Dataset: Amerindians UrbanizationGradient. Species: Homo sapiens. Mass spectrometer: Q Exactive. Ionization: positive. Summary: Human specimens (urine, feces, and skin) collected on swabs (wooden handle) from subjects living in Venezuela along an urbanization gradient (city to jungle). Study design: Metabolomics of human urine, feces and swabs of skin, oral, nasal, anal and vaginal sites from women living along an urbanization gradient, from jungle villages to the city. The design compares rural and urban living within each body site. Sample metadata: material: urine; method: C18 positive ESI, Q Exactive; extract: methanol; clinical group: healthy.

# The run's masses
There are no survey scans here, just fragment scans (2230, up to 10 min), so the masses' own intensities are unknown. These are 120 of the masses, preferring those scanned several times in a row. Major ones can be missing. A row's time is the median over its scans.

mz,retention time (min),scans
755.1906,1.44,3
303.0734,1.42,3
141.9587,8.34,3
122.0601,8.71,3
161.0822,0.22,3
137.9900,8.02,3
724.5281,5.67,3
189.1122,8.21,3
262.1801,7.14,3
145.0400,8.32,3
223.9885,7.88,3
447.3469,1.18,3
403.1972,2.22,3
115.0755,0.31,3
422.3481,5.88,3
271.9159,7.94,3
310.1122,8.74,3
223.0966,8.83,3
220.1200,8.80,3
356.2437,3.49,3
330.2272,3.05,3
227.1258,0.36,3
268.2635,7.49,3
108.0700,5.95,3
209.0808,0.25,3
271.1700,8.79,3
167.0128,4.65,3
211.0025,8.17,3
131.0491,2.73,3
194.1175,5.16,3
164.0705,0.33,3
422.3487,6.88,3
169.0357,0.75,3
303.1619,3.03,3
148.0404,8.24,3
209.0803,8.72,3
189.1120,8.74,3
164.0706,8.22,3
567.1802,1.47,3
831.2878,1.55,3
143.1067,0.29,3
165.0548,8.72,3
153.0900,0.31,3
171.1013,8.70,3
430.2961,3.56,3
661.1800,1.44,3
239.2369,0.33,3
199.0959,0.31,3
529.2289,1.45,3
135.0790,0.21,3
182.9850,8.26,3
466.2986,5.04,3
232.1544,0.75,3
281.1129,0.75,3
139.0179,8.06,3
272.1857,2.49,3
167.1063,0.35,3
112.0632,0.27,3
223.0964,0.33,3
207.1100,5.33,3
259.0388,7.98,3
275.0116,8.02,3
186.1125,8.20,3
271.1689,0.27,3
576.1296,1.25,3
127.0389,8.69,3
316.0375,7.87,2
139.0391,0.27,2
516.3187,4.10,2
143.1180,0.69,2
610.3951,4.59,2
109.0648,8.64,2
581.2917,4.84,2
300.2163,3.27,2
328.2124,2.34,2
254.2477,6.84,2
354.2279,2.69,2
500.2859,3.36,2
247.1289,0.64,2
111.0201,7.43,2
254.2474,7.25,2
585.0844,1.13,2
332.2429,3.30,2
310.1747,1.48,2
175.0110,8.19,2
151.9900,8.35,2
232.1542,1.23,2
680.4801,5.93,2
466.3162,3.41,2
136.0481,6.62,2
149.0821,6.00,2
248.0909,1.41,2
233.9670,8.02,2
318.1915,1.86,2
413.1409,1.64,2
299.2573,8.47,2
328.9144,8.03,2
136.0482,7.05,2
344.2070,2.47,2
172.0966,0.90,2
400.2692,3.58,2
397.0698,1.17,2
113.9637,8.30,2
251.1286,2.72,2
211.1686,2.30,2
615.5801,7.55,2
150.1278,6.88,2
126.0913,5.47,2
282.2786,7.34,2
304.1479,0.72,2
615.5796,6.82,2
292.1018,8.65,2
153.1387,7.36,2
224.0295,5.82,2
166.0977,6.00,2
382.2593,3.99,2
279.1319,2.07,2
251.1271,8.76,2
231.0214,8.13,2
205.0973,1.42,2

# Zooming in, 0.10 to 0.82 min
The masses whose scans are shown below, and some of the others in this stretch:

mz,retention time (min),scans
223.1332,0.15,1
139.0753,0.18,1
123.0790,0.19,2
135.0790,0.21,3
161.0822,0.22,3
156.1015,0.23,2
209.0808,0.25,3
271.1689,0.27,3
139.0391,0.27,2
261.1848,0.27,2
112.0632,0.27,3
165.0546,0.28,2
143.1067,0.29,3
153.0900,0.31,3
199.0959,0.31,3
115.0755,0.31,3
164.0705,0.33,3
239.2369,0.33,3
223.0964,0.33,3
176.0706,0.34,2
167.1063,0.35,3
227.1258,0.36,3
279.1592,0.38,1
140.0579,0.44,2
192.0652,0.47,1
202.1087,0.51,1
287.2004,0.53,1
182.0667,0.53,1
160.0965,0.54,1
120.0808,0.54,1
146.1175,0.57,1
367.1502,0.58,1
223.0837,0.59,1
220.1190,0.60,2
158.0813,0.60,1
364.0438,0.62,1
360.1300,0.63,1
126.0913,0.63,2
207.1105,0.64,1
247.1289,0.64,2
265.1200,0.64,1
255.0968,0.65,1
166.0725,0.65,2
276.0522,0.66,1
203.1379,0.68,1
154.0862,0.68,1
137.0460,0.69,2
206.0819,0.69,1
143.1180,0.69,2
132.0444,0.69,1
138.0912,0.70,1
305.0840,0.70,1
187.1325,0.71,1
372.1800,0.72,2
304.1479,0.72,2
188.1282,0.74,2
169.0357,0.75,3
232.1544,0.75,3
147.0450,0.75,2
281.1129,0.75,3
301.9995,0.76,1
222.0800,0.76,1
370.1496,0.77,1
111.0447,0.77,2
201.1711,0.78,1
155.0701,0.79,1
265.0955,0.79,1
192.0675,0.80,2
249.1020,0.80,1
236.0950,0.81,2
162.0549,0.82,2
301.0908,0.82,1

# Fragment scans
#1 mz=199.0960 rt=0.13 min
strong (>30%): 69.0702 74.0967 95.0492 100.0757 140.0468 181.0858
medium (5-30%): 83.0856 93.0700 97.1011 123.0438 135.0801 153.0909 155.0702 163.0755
C10H15O4+; most likely C10H14O4 as [M+H]+. No structure assigned. (p = 0.91).
Fragment ions: m/z 69.0702 C5H9+; m/z 83.0856 C6H11+; m/z 93.0700 C7H9+; m/z 95.0492 C6H7O+; m/z 97.1011 C7H13+; m/z 123.0438 C7H7O2+; m/z 135.0801 C9H11O+; m/z 140.0468 C7H8O3+•; m/z 153.0909 C9H13O2+; m/z 155.0702 C8H11O3+; m/z 163.0755 C10H11O2+; m/z 181.0858 C10H13O3+

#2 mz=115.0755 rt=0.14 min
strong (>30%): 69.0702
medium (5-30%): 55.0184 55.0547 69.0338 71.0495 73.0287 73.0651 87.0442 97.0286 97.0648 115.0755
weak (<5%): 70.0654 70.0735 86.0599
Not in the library, but it fragments like Mevalolactone (CC1(O)CCOC(=O)C1) offset by -15.9949 = -O. Ion C6H11O2+, neutral C6H10O2. Most simply one oxygen fewer (a deoxy form), position undetermined. The link is tentative.
Fragment ions: m/z 55.0547 C4H7+; m/z 69.0338 C4H5O+; m/z 69.0702 C5H9+; m/z 71.0495 C4H7O+; m/z 73.0651 C4H9O+; m/z 87.0442 C4H7O2+; m/z 97.0648 C6H9O+; m/z 115.0755 C6H11O2+ (precursor)

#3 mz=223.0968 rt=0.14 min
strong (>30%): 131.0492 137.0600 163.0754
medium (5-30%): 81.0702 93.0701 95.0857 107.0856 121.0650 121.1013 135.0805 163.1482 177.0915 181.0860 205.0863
C12H15O4+; most likely C12H14O4 as [M+H]+. No structure assigned. (p = 0.88).
Fragment ions: m/z 81.0702 C6H9+; m/z 93.0701 C7H9+; m/z 95.0857 C7H11+; m/z 107.0856 C8H11+; m/z 121.0650 C8H9O+; m/z 121.1013 C9H13+; m/z 131.0492 C9H7O+; m/z 135.0805 C9H11O+; m/z 137.0600 C8H9O2+; m/z 163.0754 C10H11O2+; m/z 177.0915 C11H13O2+; m/z 181.0860 C10H13O3+; m/z 205.0863 C12H13O3+
Structure candidates for C12H14O4 [M+H]+, most likely first: coniferyl acetate, COc1cc(C=CCOC(C)=O)ccc1O, p=0.11; none of these, p=0.89

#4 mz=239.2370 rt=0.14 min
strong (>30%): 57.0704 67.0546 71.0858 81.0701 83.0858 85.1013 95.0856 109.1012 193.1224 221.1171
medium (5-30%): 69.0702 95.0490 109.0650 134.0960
The ion is C16H31O+. (p = 1.00).
Fragment ions: m/z 57.0704 C4H9+; m/z 67.0546 C5H7+; m/z 69.0702 C5H9+; m/z 71.0858 C5H11+; m/z 81.0701 C6H9+; m/z 83.0858 C6H11+; m/z 85.1013 C6H13+; m/z 95.0856 C7H11+; m/z 109.1012 C8H13+

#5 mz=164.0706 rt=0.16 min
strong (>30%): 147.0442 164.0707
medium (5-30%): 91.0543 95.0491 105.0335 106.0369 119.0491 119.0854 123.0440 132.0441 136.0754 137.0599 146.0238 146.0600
The ion is C9H10NO2+. (p = 1.00).
Fragment ions: m/z 91.0543 C7H7+; m/z 95.0491 C6H7O+; m/z 105.0335 C7H5O+; m/z 119.0491 C8H7O+; m/z 123.0440 C7H7O2+; m/z 132.0441 C8H6NO+; m/z 136.0754 C8H10NO+; m/z 137.0599 C8H9O2+; m/z 146.0600 C9H8NO+; m/z 147.0442 C9H7O2+; m/z 164.0707 C9H10NO2+ (precursor)

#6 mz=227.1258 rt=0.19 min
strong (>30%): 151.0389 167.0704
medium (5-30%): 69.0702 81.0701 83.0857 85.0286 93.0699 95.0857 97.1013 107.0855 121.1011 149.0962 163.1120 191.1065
The ion is C12H19O4+. (p = 0.92).
Fragment ions: m/z 69.0702 C5H9+; m/z 81.0701 C6H9+; m/z 83.0857 C6H11+; m/z 85.0286 C4H5O2+; m/z 93.0699 C7H9+; m/z 95.0857 C7H11+; m/z 97.1013 C7H13+; m/z 107.0855 C8H11+; m/z 121.1011 C9H13+; m/z 149.0962 C10H13O+; m/z 163.1120 C11H15O+; m/z 167.0704 C9H11O3+; m/z 191.1065 C12H15O2+

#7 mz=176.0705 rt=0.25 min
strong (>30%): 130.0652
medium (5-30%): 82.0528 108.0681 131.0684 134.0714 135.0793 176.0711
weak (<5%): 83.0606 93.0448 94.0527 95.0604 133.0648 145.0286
C10H10NO2+; most likely C10H9NO2 as [M+H]+. No structure assigned. (p = 1.00). Class: Indoles and derivatives.
Fragment ions: m/z 130.0652 C9H8N+; m/z 176.0711 C10H10NO2+ (precursor)
Structure candidates for C10H9NO2 [M+H]+, most likely first: Indole-3-acetic acid, O=C(O)Cc1c[nH]c2ccccc12, p=0.44; none of these, p=0.56

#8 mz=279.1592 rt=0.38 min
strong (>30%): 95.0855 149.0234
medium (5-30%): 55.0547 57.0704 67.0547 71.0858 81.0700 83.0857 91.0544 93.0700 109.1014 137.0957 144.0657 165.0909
C16H23O4+; most likely C16H22O4 as [M+H]+. No structure assigned. (p = 0.99). Class: Benzene and substituted derivatives.
Fragment ions: m/z 55.0547 C4H7+; m/z 57.0704 C4H9+; m/z 67.0547 C5H7+; m/z 71.0858 C5H11+; m/z 81.0700 C6H9+; m/z 83.0857 C6H11+; m/z 91.0544 C7H7+; m/z 93.0700 C7H9+; m/z 95.0855 C7H11+; m/z 109.1014 C8H13+; m/z 137.0957 C9H13O+; m/z 149.0234 C8H5O3+; m/z 165.0909 C10H13O2+
Structure candidates for C16H22O4 [M+H]+, most likely first: Dibutyl phthalate, CCCCOC(=O)c1ccccc1C(=O)OCCCC, p=0.06; CC(=O)OCc1c(C)c(C)c(C)c(C)c1COC(C)=O, p=0.04; Di-tert-butyl phthalate, CC(C)(C)OC(=O)c1ccccc1C(=O)OC(C)(C)C, p=0.04; CC(=O)OCc1c(C)c(C)c(COC(C)=O)c(C)c1C, p=0.03; 1-[4-(1-acetyloxypropyl)phenyl]propyl acetate, CCC(OC(C)=O)c1ccc(C(CC)OC(C)=O)cc1, p=0.03; none of these, p=0.80

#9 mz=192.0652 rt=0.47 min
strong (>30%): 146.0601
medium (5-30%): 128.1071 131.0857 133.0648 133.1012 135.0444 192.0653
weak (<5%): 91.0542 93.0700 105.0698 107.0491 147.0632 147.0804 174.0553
C10H10NO3+; most likely C10H9NO3 as [M+H]+. No structure assigned. (p = 0.96).
Fragment ions: m/z 107.0491 C7H7O+; m/z 133.0648 C9H9O+; m/z 135.0444 C8H7O2+; m/z 146.0601 C9H8NO+; m/z 192.0653 C10H10NO3+ (precursor)
Structure candidates for C10H9NO3 [M+H]+, most likely first: 5-hydroxyindole-3-acetic acid, O=C(O)Cc1c[nH]c2ccc(O)cc12, p=0.11; (2-oxo-2,3-dihydro-1H-indol-3-yl)acetic acid, O=C(O)CC1C(O)=Nc2ccccc21, p=0.04; none of these, p=0.85

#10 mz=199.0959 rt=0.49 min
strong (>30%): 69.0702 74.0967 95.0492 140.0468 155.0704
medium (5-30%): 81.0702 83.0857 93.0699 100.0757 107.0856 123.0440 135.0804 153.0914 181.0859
C10H15O4+; most likely C10H14O4 as [M+H]+. No structure assigned. (p = 0.90).
Fragment ions: m/z 69.0702 C5H9+; m/z 81.0702 C6H9+; m/z 83.0857 C6H11+; m/z 93.0699 C7H9+; m/z 95.0492 C6H7O+; m/z 107.0856 C8H11+; m/z 123.0440 C7H7O2+; m/z 135.0804 C9H11O+; m/z 140.0468 C7H8O3+•; m/z 153.0914 C9H13O2+; m/z 155.0704 C8H11O3+; m/z 181.0859 C10H13O3+

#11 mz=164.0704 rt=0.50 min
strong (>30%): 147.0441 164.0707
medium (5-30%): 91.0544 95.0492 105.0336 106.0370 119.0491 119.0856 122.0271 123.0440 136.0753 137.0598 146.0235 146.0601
The ion is C9H10NO2+. (p = 1.00).
Fragment ions: m/z 91.0544 C7H7+; m/z 95.0492 C6H7O+; m/z 105.0336 C7H5O+; m/z 119.0491 C8H7O+; m/z 123.0440 C7H7O2+; m/z 136.0753 C8H10NO+; m/z 137.0598 C8H9O2+; m/z 146.0601 C9H8NO+; m/z 147.0441 C9H7O2+; m/z 164.0707 C9H10NO2+ (precursor)

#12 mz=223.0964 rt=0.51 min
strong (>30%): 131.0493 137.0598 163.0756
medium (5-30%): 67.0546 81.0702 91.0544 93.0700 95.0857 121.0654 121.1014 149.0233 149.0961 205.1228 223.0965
The ion is C12H15O4+. (p = 1.00).
Fragment ions: m/z 67.0546 C5H7+; m/z 81.0702 C6H9+; m/z 91.0544 C7H7+; m/z 93.0700 C7H9+; m/z 95.0857 C7H11+; m/z 121.0654 C8H9O+; m/z 121.1014 C9H13+; m/z 131.0493 C9H7O+; m/z 137.0598 C8H9O2+; m/z 149.0233 C8H5O3+; m/z 149.0961 C10H13O+; m/z 163.0756 C10H11O2+; m/z 223.0965 C12H15O4+ (precursor)

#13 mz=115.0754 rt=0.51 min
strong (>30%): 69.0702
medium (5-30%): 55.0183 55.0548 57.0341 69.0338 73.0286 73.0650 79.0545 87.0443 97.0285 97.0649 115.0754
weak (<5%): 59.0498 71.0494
The ion is C6H11O2+. (p = 1.00). Class: Lactones.
Fragment ions: m/z 55.0183 C3H3O+; m/z 55.0548 C4H7+; m/z 57.0341 C3H5O+; m/z 69.0338 C4H5O+; m/z 69.0702 C5H9+; m/z 73.0286 C3H5O2+; m/z 73.0650 C4H9O+; m/z 79.0545 C6H7+; m/z 87.0443 C4H7O2+; m/z 97.0649 C6H9O+; m/z 115.0754 C6H11O2+ (precursor)

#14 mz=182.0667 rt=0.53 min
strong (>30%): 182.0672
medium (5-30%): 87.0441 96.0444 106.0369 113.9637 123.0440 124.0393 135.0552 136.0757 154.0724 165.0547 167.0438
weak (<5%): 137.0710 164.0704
Tentative composition C6H8N5O2+. The call may need more than this one scan.

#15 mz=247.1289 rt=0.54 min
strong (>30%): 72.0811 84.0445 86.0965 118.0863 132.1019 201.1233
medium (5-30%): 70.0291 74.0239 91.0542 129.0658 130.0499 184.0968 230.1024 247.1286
The ion is C10H19N2O5+. (p = 1.00). Class: Carboxylic acids and derivatives.
Fragment ions: m/z 70.0291 C3H4NO+; m/z 72.0811 C4H10N+; m/z 74.0239 C2H4NO2+; m/z 84.0445 C4H6NO+; m/z 86.0965 C5H12N+; m/z 91.0542 C7H7+; m/z 118.0863 C5H12NO2+; m/z 129.0658 C5H9N2O2+; m/z 130.0499 C5H8NO3+; m/z 132.1019 C6H14NO2+; m/z 184.0968 C9H14NO3+; m/z 201.1233 C9H17N2O3+; m/z 230.1024 C10H16NO5+; m/z 247.1286 C10H19N2O5+ (precursor)

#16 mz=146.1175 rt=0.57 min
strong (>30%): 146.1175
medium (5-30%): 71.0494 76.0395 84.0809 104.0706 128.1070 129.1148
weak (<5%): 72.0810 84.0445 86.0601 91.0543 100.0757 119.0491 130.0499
The ion is C7H16NO2+. (p = 0.99).
Fragment ions: m/z 71.0494 C4H7O+; m/z 72.0810 C4H10N+; m/z 76.0395 C2H6NO2+; m/z 84.0809 C5H10N+; m/z 86.0601 C4H8NO+; m/z 100.0757 C5H10NO+; m/z 104.0706 C4H10NO2+; m/z 128.1070 C7H14NO+; m/z 146.1175 C7H16NO2+ (precursor)

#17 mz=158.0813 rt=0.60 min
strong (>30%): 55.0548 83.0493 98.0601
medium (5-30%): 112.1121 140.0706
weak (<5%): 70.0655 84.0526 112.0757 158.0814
The ion is C7H12NO3+. Possibly formed in the source. (p = 1.00).
Fragment ions: m/z 55.0548 C4H7+; m/z 83.0493 C5H7O+; m/z 98.0601 C5H8NO+; m/z 140.0706 C7H10NO2+; m/z 158.0814 C7H12NO3+ (precursor)

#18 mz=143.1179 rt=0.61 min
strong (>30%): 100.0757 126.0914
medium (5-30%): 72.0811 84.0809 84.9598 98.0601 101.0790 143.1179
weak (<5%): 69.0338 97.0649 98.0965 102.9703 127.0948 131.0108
The ion is C7H15N2O+. (p = 1.00).
Fragment ions: m/z 69.0338 C4H5O+; m/z 72.0811 C4H10N+; m/z 84.0809 C5H10N+; m/z 98.0601 C5H8NO+; m/z 100.0757 C5H10NO+; m/z 126.0914 C7H12NO+; m/z 143.1179 C7H15N2O+ (precursor)

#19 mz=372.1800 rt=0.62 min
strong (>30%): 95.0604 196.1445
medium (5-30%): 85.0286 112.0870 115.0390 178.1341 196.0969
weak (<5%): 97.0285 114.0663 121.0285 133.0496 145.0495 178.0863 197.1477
By mass alone: 115.0390 C5H7O3+, 112.0870 C5H10N3+, 95.0604 C5H7N2+, 85.0286 C4H5O2+. No formula scored well. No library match.

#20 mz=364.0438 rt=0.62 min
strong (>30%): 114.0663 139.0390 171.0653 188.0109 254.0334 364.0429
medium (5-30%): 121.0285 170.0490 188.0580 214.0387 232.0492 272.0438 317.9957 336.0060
Losses from the precursor: C6H8O6 to 188.0109. Candidate ion formulas, none certain: C11H14N3O9S+, score 0.45. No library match.

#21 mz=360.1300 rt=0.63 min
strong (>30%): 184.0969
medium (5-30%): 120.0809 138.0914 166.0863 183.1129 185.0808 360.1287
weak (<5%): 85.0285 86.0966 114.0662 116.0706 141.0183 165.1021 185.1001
C15H22NO9+; most likely C15H21NO9 as [M+H]+. No structure assigned. (p = 0.82). Class: Organooxygen compounds.
Fragment ions: m/z 120.0809 C8H10N+; m/z 138.0914 C8H12NO+; m/z 166.0863 C9H12NO2+; m/z 184.0969 C9H14NO3+; m/z 185.0808 C9H13O4+; m/z 360.1287 C15H22NO9+ (precursor)

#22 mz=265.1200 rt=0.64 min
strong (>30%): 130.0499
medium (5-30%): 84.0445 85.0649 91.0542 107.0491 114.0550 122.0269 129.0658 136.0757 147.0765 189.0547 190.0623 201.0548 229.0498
C13H16N2O4, seen as [M+H]+; assigned to Phenylacetylglutamine, NC(=O)CCC(NC(=O)Cc1ccccc1)C(=O)O. (p = 0.90). Class: Carboxylic acids and derivatives.
Fragment ions: m/z 84.0445 C4H6NO+; m/z 85.0649 C5H9O+; m/z 91.0542 C7H7+ benzyl/tropylium; m/z 107.0491 C7H7O+; m/z 114.0550 C5H8NO2+; m/z 129.0658 C5H9N2O2+; m/z 130.0499 C5H8NO3+ (piece *C(CCC(N)=O)C(=O)O); m/z 136.0757 C8H10NO+ (piece *NC(=O)Cc1ccccc1); m/z 147.0765 C5H11N2O3+ (piece *NC(CCC(N)=O)C(=O)O); m/z 189.0547 C11H9O3+; m/z 201.0548 C12H9O3+
Structure candidates for C13H16N2O4 [M+H]+, most likely first: Phenylacetylglutamine, NC(=O)CCC(NC(=O)Cc1ccccc1)C(=O)O, p=0.90; none of these, p=0.10

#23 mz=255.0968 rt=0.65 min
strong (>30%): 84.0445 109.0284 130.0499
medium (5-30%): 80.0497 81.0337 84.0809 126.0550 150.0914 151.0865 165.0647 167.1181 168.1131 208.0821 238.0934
The ion is C11H15N2O5+. (p = 1.00). Class: Carboxylic acids and derivatives.
Fragment ions: m/z 80.0497 C5H6N+; m/z 81.0337 C5H5O+; m/z 84.0445 C4H6NO+; m/z 84.0809 C5H10N+; m/z 109.0284 C6H5O2+; m/z 126.0550 C6H8NO2+; m/z 130.0499 C5H8NO3+; m/z 150.0914 C9H12NO+; m/z 151.0865 C8H11N2O+; m/z 167.1181 C9H15N2O+

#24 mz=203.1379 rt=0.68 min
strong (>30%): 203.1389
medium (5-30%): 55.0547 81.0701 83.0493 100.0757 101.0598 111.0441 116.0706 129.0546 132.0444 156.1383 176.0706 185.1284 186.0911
Tentative composition C9H19N2O3+. The call may need more than this one scan. (p = 0.62).
Fragment ions: m/z 55.0547 C4H7+; m/z 81.0701 C6H9+; m/z 83.0493 C5H7O+; m/z 100.0757 C5H10NO+; m/z 101.0598 C5H9O2+; m/z 111.0441 C6H7O2+; m/z 116.0706 C5H10NO2+; m/z 129.0546 C6H9O3+; m/z 185.1284 C9H17N2O2+; m/z 203.1389 C9H19N2O3+ (precursor)

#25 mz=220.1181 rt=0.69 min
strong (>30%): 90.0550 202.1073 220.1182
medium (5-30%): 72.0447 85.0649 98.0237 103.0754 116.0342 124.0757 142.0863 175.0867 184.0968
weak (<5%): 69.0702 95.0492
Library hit: pantothenic acid; C9H17NO5; [M+H]+; CC(C)(CO)C(O)C(=O)NCCC(=O)O. Compound class: Organic oxygen compounds > Organooxygen compounds.
Fragment ions: m/z 69.0702 C5H9+; m/z 72.0447 C3H6NO+; m/z 85.0649 C5H9O+; m/z 90.0550 C3H8NO2+; m/z 95.0492 C6H7O+; m/z 98.0237 C4H4NO2+; m/z 103.0754 C5H11O2+ (piece *C(O)C(C)(C)CO); m/z 116.0342 C4H6NO3+ (piece *C(=O)NCCC(=O)O); m/z 124.0757 C7H10NO+; m/z 142.0863 C7H12NO2+; m/z 184.0968 C9H14NO3+; m/z 202.1073 C9H16NO4+; m/z 220.1182 C9H18NO5+ (precursor)

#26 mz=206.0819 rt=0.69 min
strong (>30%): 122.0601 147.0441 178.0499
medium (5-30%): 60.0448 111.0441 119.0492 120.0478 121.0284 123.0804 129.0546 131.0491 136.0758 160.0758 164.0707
Tentative composition C11H12NO3+. This scan alone may not settle the call. (p = 0.81).
Fragment ions: m/z 60.0448 C2H6NO+; m/z 111.0441 C6H7O2+; m/z 119.0492 C8H7O+; m/z 121.0284 C7H5O2+; m/z 122.0601 C7H8NO+; m/z 123.0804 C8H11O+; m/z 129.0546 C6H9O3+; m/z 131.0491 C9H7O+; m/z 136.0758 C8H10NO+; m/z 147.0441 C9H7O2+; m/z 160.0758 C10H10NO+; m/z 164.0707 C9H10NO2+; m/z 178.0499 C9H8NO3+

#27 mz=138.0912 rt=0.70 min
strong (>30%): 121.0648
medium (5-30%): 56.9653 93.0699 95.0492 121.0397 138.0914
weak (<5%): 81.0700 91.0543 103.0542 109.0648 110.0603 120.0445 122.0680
The ion is C8H12NO+. (p = 1.00). Class: Benzene and substituted derivatives.
Fragment ions: m/z 91.0543 C7H7+; m/z 93.0699 C7H9+; m/z 95.0492 C6H7O+; m/z 121.0648 C8H9O+; m/z 138.0914 C8H12NO+ (precursor)

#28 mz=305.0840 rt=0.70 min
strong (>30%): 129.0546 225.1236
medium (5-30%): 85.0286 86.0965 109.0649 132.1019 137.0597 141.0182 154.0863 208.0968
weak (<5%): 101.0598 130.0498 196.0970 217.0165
By mass alone: 154.0863 C8H12NO2+, 109.0649 C7H9O+, 86.0965 C5H12N+, 85.0286 C4H5O2+. No formula scored well. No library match.

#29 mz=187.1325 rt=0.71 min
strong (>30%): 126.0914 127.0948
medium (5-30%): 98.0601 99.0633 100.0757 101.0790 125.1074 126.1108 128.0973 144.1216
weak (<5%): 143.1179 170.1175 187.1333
By mass alone: 126.0914 C7H12NO+, 125.1074 C7H13N2+. No formula scored well. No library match.

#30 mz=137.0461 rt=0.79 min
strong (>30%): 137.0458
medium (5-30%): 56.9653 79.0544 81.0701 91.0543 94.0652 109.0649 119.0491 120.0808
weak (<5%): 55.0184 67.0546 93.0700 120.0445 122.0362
C5H5N4O+; most likely C5H4N4O as [M+H]+. No structure assigned.

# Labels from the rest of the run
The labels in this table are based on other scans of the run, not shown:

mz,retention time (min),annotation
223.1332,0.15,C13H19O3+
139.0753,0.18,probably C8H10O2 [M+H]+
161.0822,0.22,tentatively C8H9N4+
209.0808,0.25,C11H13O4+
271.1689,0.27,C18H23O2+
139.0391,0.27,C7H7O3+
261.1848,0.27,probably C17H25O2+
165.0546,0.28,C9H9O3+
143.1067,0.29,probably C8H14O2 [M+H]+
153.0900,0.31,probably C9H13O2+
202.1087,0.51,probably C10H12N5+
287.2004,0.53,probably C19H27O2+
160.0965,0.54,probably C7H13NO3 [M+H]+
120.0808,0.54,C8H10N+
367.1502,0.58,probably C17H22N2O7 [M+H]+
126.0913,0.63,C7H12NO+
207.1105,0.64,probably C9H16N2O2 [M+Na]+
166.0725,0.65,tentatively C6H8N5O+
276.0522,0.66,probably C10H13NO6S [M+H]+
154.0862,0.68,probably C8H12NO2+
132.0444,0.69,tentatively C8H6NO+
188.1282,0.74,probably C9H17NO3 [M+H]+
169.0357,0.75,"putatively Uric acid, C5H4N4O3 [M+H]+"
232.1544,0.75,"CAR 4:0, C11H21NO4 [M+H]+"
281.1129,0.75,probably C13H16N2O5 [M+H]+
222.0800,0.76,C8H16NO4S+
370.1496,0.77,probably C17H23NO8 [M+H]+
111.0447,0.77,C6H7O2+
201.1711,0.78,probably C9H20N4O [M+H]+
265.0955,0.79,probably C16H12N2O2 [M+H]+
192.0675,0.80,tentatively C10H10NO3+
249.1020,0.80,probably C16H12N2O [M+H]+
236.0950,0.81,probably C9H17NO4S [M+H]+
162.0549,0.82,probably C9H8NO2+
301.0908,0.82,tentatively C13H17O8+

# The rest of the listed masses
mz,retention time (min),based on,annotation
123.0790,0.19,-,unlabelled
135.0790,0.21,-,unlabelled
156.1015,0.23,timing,probably [M+NH4]+ of the molecule that gives 139.0753 (C8H10O2)
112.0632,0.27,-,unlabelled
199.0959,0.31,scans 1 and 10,probably C10H14O4 [M+H]+
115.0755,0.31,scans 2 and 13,C6H11O2+
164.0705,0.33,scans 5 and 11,C9H10NO2+
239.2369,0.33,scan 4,C16H31O+
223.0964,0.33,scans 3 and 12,probably C12H14O4 [M+H]+
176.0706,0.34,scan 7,probably C10H9NO2 [M+H]+
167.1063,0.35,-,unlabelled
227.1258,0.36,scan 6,C12H19O4+
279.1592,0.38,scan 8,probably C16H22O4 [M+H]+
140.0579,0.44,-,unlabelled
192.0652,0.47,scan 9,probably C10H9NO3 [M+H]+
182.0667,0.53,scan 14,tentatively C6H8N5O2+
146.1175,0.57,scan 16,C7H16NO2+
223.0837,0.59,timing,probably [M+K]+ of the molecule that gives 207.1105 (C9H16N2O2)
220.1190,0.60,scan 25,"putatively pantothenic acid, C9H17NO5 [M+H]+"
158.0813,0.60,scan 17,C7H12NO3+
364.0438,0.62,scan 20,unlabelled
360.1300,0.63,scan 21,probably C15H21NO9 [M+H]+
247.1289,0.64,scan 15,C10H19N2O5+
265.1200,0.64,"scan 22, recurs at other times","Phenylacetylglutamine, C13H16N2O4 [M+H]+ (perhaps background, or a peak's tail)"
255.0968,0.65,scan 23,C11H15N2O5+
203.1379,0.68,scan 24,tentatively C9H19N2O3+
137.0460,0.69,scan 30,probably C5H4N4O [M+H]+
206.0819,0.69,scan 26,tentatively C11H12NO3+
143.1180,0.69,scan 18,C7H15N2O+
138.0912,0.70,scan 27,C8H12NO+
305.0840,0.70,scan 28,unlabelled
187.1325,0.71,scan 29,unlabelled
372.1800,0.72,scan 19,unlabelled
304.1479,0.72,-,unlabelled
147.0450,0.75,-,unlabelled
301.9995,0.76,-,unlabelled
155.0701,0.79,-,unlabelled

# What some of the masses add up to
- At 0.18 min, 2 masses probably come from one molecule, C8H10O2: 139.0753 [M+H]+ and 156.1015 [M+NH4]+.
- At 0.64 min, 2 masses probably come from one molecule, C9H16N2O2: 207.1105 [M+Na]+ and 223.0837 [M+K]+.